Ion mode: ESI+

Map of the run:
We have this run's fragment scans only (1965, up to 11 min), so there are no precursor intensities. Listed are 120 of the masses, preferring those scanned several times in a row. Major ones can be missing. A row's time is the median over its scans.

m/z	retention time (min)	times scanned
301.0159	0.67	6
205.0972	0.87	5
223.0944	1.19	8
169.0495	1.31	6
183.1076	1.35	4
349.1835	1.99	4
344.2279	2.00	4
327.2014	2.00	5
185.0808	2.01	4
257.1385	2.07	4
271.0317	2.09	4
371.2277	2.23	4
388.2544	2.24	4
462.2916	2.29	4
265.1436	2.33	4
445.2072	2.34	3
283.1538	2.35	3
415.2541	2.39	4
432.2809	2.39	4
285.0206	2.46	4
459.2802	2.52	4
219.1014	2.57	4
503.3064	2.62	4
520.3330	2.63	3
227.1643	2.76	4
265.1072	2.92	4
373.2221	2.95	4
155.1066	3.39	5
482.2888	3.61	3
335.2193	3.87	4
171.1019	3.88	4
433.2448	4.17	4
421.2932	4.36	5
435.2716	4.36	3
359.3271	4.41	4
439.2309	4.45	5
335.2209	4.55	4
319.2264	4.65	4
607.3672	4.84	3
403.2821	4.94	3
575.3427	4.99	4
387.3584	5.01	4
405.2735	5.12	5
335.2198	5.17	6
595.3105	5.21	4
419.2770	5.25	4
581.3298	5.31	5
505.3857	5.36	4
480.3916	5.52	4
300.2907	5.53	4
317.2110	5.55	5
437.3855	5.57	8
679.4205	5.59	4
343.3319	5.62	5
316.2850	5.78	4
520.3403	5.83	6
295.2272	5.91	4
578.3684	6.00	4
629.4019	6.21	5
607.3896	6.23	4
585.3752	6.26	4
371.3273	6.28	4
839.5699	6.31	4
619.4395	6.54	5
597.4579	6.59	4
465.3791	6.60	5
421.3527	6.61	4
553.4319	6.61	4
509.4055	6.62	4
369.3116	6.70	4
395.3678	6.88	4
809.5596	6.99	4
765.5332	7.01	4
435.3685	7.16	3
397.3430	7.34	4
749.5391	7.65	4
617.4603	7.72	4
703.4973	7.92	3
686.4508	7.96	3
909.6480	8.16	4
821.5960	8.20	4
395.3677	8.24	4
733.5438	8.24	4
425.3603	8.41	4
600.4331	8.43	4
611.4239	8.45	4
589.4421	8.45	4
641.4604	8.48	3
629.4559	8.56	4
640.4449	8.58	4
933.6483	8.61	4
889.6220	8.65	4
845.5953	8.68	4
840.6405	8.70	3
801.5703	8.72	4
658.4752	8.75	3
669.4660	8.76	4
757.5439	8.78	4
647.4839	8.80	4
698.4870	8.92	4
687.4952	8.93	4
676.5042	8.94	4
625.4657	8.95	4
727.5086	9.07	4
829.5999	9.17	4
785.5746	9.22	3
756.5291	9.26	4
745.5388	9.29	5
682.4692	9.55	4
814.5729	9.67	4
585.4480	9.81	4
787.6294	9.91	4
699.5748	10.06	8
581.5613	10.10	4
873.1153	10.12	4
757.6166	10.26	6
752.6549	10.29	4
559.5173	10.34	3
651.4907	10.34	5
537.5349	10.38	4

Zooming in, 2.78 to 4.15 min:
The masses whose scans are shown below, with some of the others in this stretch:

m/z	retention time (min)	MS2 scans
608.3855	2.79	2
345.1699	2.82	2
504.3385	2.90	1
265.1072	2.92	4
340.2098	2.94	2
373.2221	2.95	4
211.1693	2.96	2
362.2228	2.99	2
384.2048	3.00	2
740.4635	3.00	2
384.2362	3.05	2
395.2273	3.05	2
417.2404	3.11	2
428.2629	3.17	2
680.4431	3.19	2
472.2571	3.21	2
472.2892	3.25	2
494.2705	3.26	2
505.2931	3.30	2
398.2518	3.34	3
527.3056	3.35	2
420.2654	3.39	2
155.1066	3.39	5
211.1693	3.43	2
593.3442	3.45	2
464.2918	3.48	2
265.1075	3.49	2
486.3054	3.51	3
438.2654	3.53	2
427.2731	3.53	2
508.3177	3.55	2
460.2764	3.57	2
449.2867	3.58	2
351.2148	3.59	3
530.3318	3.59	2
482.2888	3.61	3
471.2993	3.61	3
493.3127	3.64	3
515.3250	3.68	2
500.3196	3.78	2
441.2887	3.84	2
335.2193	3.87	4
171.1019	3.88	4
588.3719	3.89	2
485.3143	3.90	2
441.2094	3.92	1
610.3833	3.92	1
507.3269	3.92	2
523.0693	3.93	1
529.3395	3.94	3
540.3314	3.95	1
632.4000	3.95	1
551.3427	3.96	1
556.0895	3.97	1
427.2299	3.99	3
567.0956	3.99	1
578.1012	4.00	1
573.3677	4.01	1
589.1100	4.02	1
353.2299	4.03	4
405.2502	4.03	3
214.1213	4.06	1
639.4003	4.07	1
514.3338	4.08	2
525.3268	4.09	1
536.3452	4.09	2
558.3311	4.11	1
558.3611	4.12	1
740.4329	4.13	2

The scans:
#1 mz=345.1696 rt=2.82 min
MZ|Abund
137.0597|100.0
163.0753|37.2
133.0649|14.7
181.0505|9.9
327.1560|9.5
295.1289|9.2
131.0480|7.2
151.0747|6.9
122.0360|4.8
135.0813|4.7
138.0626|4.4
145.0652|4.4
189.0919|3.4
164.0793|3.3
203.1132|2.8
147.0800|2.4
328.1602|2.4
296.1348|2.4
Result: [M+H-H2O]+, C20H26O6, COc1cc(CC(CO)C(CO)Cc2ccc(O)c(OC)c2)ccc1O, Secoisolariciresinol [level 2] Regioisomers cannot be ruled out by MS2. Belongs to Lignans, neolignans and related compounds > Dibenzylbutane lignans.
Peak assignments: m/z 133.0649 C9H9O+ | m/z 135.0813 C9H11O+ | m/z 137.0597 C8H9O2+ from *Cc1ccc(O)c(OC)c1 | m/z 145.0652 C10H9O+ | m/z 147.0800 C10H11O+ | m/z 151.0747 C9H11O2+ | m/z 163.0753 C10H11O2+ | m/z 189.0919 C12H13O2+

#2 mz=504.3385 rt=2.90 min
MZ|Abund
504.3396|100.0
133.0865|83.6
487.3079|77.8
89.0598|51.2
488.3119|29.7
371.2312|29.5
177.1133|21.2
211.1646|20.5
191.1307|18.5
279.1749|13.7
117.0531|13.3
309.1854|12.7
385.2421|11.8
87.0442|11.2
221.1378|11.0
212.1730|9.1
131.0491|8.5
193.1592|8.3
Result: Composition C22H50NO11+; not identified further. Another ion of the same compound would help confirm this. (p = 0.91).
Peak assignments: m/z 87.0442 C4H7O2+ | m/z 89.0598 C4H9O2+ | m/z 131.0491 C9H7O+ | m/z 191.1307 C12H17NO+• | m/z 193.1592 C13H21O+ | m/z 221.1378 C10H21O5+ | m/z 371.2312 C19H33NO6+• | m/z 385.2421 C17H37O9+ | m/z 504.3396 C22H50NO11+ (precursor)

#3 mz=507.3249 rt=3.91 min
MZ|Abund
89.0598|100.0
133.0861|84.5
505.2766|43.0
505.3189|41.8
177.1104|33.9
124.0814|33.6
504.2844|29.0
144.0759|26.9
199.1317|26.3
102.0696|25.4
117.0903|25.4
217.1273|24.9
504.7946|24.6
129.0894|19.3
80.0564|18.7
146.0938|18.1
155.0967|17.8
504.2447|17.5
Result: Low-mass fragments fit 144.0759 C5H10N3O2+, 89.0598 C4H9O2+. Commonly read as 89.0598 (polyethylene glycol unit), though other structures fit.

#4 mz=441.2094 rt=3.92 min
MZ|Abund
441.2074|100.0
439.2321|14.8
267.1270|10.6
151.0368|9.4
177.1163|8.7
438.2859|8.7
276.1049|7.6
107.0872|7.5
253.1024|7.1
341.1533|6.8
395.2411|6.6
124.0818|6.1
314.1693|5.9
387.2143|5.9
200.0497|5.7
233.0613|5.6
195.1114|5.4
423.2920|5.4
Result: Composition C20H34NaO9+; not identified further. Another ion of the same compound would help confirm this.

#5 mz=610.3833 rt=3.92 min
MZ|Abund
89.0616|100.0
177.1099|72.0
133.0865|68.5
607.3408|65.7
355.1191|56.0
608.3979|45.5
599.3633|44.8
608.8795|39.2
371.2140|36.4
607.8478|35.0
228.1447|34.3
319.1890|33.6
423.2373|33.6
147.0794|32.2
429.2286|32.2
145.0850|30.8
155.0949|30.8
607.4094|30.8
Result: Not annotated.

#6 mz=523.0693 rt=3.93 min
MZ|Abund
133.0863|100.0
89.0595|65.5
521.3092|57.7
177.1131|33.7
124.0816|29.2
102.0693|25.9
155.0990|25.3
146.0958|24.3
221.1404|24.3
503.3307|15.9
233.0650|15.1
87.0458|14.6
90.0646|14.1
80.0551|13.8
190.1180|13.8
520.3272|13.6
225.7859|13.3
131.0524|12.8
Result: Low-mass fragments fit 146.0958 C10H12N+, 89.0595 C4H9O2+. Commonly read as 89.0595 (polyethylene glycol unit), though other structures fit.

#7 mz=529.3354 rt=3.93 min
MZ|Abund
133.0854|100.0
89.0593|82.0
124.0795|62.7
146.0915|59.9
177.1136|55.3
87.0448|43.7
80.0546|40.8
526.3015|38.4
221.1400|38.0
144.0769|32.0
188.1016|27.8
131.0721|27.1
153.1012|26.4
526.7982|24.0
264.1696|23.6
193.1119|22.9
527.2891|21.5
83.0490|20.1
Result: Low-mass fragments fit 89.0593 C4H9O2+, 83.0490 C5H7O+. Commonly read as 89.0593 (polyethylene glycol unit), though other structures fit.

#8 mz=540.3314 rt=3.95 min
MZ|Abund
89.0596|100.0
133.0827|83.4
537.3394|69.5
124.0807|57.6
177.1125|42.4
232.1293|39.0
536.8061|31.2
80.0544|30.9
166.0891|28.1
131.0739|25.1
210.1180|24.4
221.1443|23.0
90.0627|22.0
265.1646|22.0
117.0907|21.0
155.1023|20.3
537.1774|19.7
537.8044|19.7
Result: Low-mass fragments fit 89.0596 C4H9O2+. Commonly read as 89.0596 (polyethylene glycol unit), though other structures fit.

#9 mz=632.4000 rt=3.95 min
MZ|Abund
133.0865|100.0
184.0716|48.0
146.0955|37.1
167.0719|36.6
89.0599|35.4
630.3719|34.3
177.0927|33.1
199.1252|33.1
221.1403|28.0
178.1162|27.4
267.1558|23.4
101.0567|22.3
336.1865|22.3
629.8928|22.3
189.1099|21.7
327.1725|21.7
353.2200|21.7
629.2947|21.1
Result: Low-mass fragments fit 89.0599 C4H9O2+. Commonly read as 89.0599 (polyethylene glycol unit), though other structures fit.

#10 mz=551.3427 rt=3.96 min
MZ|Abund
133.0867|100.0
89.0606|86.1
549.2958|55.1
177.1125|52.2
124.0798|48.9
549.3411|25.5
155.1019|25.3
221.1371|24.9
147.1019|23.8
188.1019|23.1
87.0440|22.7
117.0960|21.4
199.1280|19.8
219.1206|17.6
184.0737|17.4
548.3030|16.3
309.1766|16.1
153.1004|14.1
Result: Tentative composition C27H51O11+.

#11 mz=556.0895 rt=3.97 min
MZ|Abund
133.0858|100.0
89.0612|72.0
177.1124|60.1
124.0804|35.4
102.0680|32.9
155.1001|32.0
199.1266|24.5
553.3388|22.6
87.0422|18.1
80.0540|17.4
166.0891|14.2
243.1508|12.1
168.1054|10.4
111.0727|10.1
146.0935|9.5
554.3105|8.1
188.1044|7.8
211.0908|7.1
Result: Unknown.

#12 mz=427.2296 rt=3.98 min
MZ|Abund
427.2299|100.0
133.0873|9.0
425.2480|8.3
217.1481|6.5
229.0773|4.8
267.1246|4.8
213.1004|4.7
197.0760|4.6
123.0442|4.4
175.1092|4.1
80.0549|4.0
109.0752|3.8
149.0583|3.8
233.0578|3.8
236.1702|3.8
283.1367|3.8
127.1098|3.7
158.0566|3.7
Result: Tentative composition C20H36NaO8+. This scan alone may not settle the call.

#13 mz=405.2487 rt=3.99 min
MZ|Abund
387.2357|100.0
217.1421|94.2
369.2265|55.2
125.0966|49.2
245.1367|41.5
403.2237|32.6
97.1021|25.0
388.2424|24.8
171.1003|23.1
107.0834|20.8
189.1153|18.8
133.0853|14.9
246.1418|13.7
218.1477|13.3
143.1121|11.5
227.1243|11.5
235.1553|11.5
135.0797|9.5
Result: Tentative composition C20H37O8+. This scan alone may not settle the call.

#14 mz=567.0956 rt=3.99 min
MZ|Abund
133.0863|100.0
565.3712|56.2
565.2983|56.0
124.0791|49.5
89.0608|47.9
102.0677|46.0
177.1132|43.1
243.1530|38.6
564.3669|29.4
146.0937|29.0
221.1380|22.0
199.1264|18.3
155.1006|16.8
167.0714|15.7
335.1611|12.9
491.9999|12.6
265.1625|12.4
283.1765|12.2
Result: Unknown.

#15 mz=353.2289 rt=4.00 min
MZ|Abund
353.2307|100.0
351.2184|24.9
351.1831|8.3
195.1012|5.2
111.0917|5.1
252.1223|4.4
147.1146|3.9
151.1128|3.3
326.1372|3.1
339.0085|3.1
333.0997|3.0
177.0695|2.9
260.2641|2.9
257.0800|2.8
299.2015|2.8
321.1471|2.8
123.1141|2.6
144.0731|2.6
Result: Low-mass fragments fit 111.0917 C6H11N2+.

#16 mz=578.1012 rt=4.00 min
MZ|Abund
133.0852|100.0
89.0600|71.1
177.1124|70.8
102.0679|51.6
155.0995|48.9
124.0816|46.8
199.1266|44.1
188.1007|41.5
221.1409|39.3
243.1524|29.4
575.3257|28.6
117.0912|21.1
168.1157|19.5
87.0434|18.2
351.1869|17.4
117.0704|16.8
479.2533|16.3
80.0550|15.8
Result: Low-mass fragments fit 117.0912 C6H13O2+, 117.0704 C9H9+, 89.0600 C4H9O2+, 87.0434 C4H7O2+. Commonly read as 89.0600 (polyethylene glycol unit), though other structures fit.

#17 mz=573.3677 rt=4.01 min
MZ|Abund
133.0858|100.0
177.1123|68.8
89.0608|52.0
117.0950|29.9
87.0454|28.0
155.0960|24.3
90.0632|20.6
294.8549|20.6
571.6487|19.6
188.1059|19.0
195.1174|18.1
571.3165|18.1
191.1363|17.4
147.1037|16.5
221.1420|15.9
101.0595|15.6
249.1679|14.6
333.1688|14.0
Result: Low-mass fragments fit 101.0595 C5H9O2+.

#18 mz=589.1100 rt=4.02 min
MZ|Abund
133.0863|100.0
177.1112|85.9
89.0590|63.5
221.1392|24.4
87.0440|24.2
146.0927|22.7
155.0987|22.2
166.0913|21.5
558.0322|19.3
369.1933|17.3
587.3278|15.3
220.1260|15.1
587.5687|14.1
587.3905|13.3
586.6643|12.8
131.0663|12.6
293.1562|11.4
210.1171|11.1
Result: Low-mass fragments fit 89.0590 C4H9O2+, 87.0440 C4H7O2+. Commonly read as 89.0590 (polyethylene glycol unit), though other structures fit.

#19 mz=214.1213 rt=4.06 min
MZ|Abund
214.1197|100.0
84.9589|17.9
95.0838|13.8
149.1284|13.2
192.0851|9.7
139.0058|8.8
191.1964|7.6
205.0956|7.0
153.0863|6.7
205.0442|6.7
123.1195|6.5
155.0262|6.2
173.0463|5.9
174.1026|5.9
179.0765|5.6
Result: Tentative composition C12H17NNaO+. Another ion of the same compound would help confirm this.

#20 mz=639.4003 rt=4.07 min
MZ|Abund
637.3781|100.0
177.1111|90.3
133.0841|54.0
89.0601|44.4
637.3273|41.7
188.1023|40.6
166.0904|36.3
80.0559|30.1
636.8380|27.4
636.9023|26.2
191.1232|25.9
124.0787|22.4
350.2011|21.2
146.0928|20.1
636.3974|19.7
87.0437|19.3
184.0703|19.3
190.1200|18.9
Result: Low-mass fragments fit 89.0601 C4H9O2+, 87.0437 C4H7O2+. Commonly read as 89.0601 (polyethylene glycol unit), though other structures fit.

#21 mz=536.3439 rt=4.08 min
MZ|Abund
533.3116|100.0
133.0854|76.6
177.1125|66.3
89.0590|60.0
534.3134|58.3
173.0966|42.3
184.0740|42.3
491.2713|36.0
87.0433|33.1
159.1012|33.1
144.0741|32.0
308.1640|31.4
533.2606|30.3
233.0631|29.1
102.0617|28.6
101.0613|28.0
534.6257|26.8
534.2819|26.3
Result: Low-mass fragments fit 89.0590 C4H9O2+, 87.0433 C4H7O2+. Commonly read as 89.0590 (polyethylene glycol unit), though other structures fit.

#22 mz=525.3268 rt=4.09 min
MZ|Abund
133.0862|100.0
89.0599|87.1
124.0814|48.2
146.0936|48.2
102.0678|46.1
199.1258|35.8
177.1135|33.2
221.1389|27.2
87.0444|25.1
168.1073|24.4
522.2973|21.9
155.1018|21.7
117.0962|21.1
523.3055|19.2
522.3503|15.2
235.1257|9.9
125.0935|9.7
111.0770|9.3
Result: Tentative composition C25H49O11+. (p = 0.65).
Peak assignments: m/z 87.0444 C4H7O2+ | m/z 89.0599 C4H9O2+ | m/z 221.1389 C10H21O5+

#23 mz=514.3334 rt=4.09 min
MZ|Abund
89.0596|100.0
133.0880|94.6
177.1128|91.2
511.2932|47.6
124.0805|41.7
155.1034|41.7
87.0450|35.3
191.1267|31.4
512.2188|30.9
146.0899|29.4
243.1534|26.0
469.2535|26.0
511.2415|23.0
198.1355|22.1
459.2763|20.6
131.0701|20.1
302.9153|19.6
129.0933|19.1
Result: Low-mass fragments fit 131.0701 C6H11O3+, 89.0596 C4H9O2+. Commonly read as 89.0596 (polyethylene glycol unit), though other structures fit.

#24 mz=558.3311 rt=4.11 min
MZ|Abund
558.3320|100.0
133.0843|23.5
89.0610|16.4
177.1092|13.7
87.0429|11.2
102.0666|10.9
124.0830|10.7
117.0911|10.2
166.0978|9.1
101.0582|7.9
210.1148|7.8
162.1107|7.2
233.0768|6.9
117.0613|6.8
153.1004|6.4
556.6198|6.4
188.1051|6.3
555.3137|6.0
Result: Low-mass fragments fit 117.0911 C6H13O2+.

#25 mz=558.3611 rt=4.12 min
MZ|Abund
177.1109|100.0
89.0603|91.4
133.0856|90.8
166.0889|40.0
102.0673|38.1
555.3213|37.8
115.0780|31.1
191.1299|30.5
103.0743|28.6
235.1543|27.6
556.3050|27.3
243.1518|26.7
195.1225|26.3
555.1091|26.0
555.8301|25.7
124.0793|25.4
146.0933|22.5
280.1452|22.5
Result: Low-mass fragments fit 89.0603 C4H9O2+. Commonly read as 89.0603 (polyethylene glycol unit), though other structures fit.

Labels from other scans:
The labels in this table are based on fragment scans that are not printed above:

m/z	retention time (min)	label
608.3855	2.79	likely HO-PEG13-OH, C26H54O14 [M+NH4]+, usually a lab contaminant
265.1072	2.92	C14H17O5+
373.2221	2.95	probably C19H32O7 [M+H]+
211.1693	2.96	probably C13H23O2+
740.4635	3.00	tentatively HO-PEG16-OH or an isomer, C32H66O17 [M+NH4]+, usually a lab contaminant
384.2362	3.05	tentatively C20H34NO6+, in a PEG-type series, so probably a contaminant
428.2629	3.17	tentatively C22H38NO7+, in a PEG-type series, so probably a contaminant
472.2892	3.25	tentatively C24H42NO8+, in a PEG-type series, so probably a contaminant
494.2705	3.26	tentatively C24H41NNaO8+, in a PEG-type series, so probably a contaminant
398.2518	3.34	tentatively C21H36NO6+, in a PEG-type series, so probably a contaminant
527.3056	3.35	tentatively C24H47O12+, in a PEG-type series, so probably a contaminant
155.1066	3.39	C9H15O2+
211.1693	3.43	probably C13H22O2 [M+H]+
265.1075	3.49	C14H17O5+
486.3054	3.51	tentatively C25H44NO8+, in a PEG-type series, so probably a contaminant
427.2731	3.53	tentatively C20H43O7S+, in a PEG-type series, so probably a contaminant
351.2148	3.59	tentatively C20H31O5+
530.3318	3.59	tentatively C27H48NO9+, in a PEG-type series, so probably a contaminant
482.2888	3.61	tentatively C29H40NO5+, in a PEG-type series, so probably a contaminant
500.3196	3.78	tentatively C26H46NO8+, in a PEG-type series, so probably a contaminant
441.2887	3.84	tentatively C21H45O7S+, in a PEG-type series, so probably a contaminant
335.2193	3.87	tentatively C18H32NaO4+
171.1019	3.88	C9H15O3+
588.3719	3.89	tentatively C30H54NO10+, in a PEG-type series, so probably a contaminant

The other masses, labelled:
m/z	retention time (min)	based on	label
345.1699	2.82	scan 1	putatively Secoisolariciresinol, C20H26O6 [M+H-H2O]+
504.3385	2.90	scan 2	probably C22H50NO11+
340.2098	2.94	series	likely a PEG-type polymer or detergent, one of a series 44.026 Da apart in neutral mass
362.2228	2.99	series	likely a PEG-type polymer or detergent, one of a series 44.026 Da apart in neutral mass
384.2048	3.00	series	likely a PEG-type polymer or detergent, one of a series 44.026 Da apart in neutral mass
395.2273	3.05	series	likely a PEG-type polymer or detergent, one of a series 44.026 Da apart in neutral mass
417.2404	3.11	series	likely a PEG-type polymer or detergent, one of a series 44.026 Da apart in neutral mass
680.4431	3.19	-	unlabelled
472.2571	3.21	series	likely a PEG-type polymer or detergent, one of a series 44.026 Da apart in neutral mass
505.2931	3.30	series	likely a PEG-type polymer or detergent, one of a series 44.026 Da apart in neutral mass
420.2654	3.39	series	likely a PEG-type polymer or detergent, one of a series 44.026 Da apart in neutral mass
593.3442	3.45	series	likely a PEG-type polymer or detergent, one of a series 44.026 Da apart in neutral mass
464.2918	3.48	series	likely a PEG-type polymer or detergent, one of a series 44.026 Da apart in neutral mass
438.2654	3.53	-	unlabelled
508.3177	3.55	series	likely a PEG-type polymer or detergent, one of a series 44.026 Da apart in neutral mass
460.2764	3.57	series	likely a PEG-type polymer or detergent, one of a series 44.026 Da apart in neutral mass
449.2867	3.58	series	likely a PEG-type polymer or detergent, one of a series 44.026 Da apart in neutral mass
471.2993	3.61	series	likely a PEG-type polymer or detergent, one of a series 44.026 Da apart in neutral mass
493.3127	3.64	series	likely a PEG-type polymer or detergent, one of a series 44.026 Da apart in neutral mass
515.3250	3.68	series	likely a PEG-type polymer or detergent, one of a series 44.026 Da apart in neutral mass
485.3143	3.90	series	likely a PEG-type polymer or detergent, one of a series 44.026 Da apart in neutral mass
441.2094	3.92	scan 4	probably C20H34NaO9+
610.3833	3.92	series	likely a PEG-type polymer or detergent, one of a series 44.026 Da apart in neutral mass
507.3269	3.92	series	likely a PEG-type polymer or detergent, one of a series 44.026 Da apart in neutral mass
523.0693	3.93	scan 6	unlabelled
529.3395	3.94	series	likely a PEG-type polymer or detergent, one of a series 44.026 Da apart in neutral mass
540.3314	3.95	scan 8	unlabelled
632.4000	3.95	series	likely a PEG-type polymer or detergent, one of a series 44.026 Da apart in neutral mass
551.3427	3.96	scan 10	tentatively C27H51O11+
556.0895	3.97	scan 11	unlabelled
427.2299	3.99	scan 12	tentatively C20H36NaO8+
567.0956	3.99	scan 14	unlabelled
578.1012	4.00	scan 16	unlabelled
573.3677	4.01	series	likely a PEG-type polymer or detergent, one of a series 44.026 Da apart in neutral mass
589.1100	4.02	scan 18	unlabelled
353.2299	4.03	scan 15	unlabelled
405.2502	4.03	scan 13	tentatively C20H37O8+
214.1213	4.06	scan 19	tentatively C12H17NNaO+
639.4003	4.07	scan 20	unlabelled
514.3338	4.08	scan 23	unlabelled
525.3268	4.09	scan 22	tentatively C25H49O11+
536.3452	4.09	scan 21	unlabelled
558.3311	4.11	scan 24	unlabelled
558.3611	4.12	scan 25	unlabelled
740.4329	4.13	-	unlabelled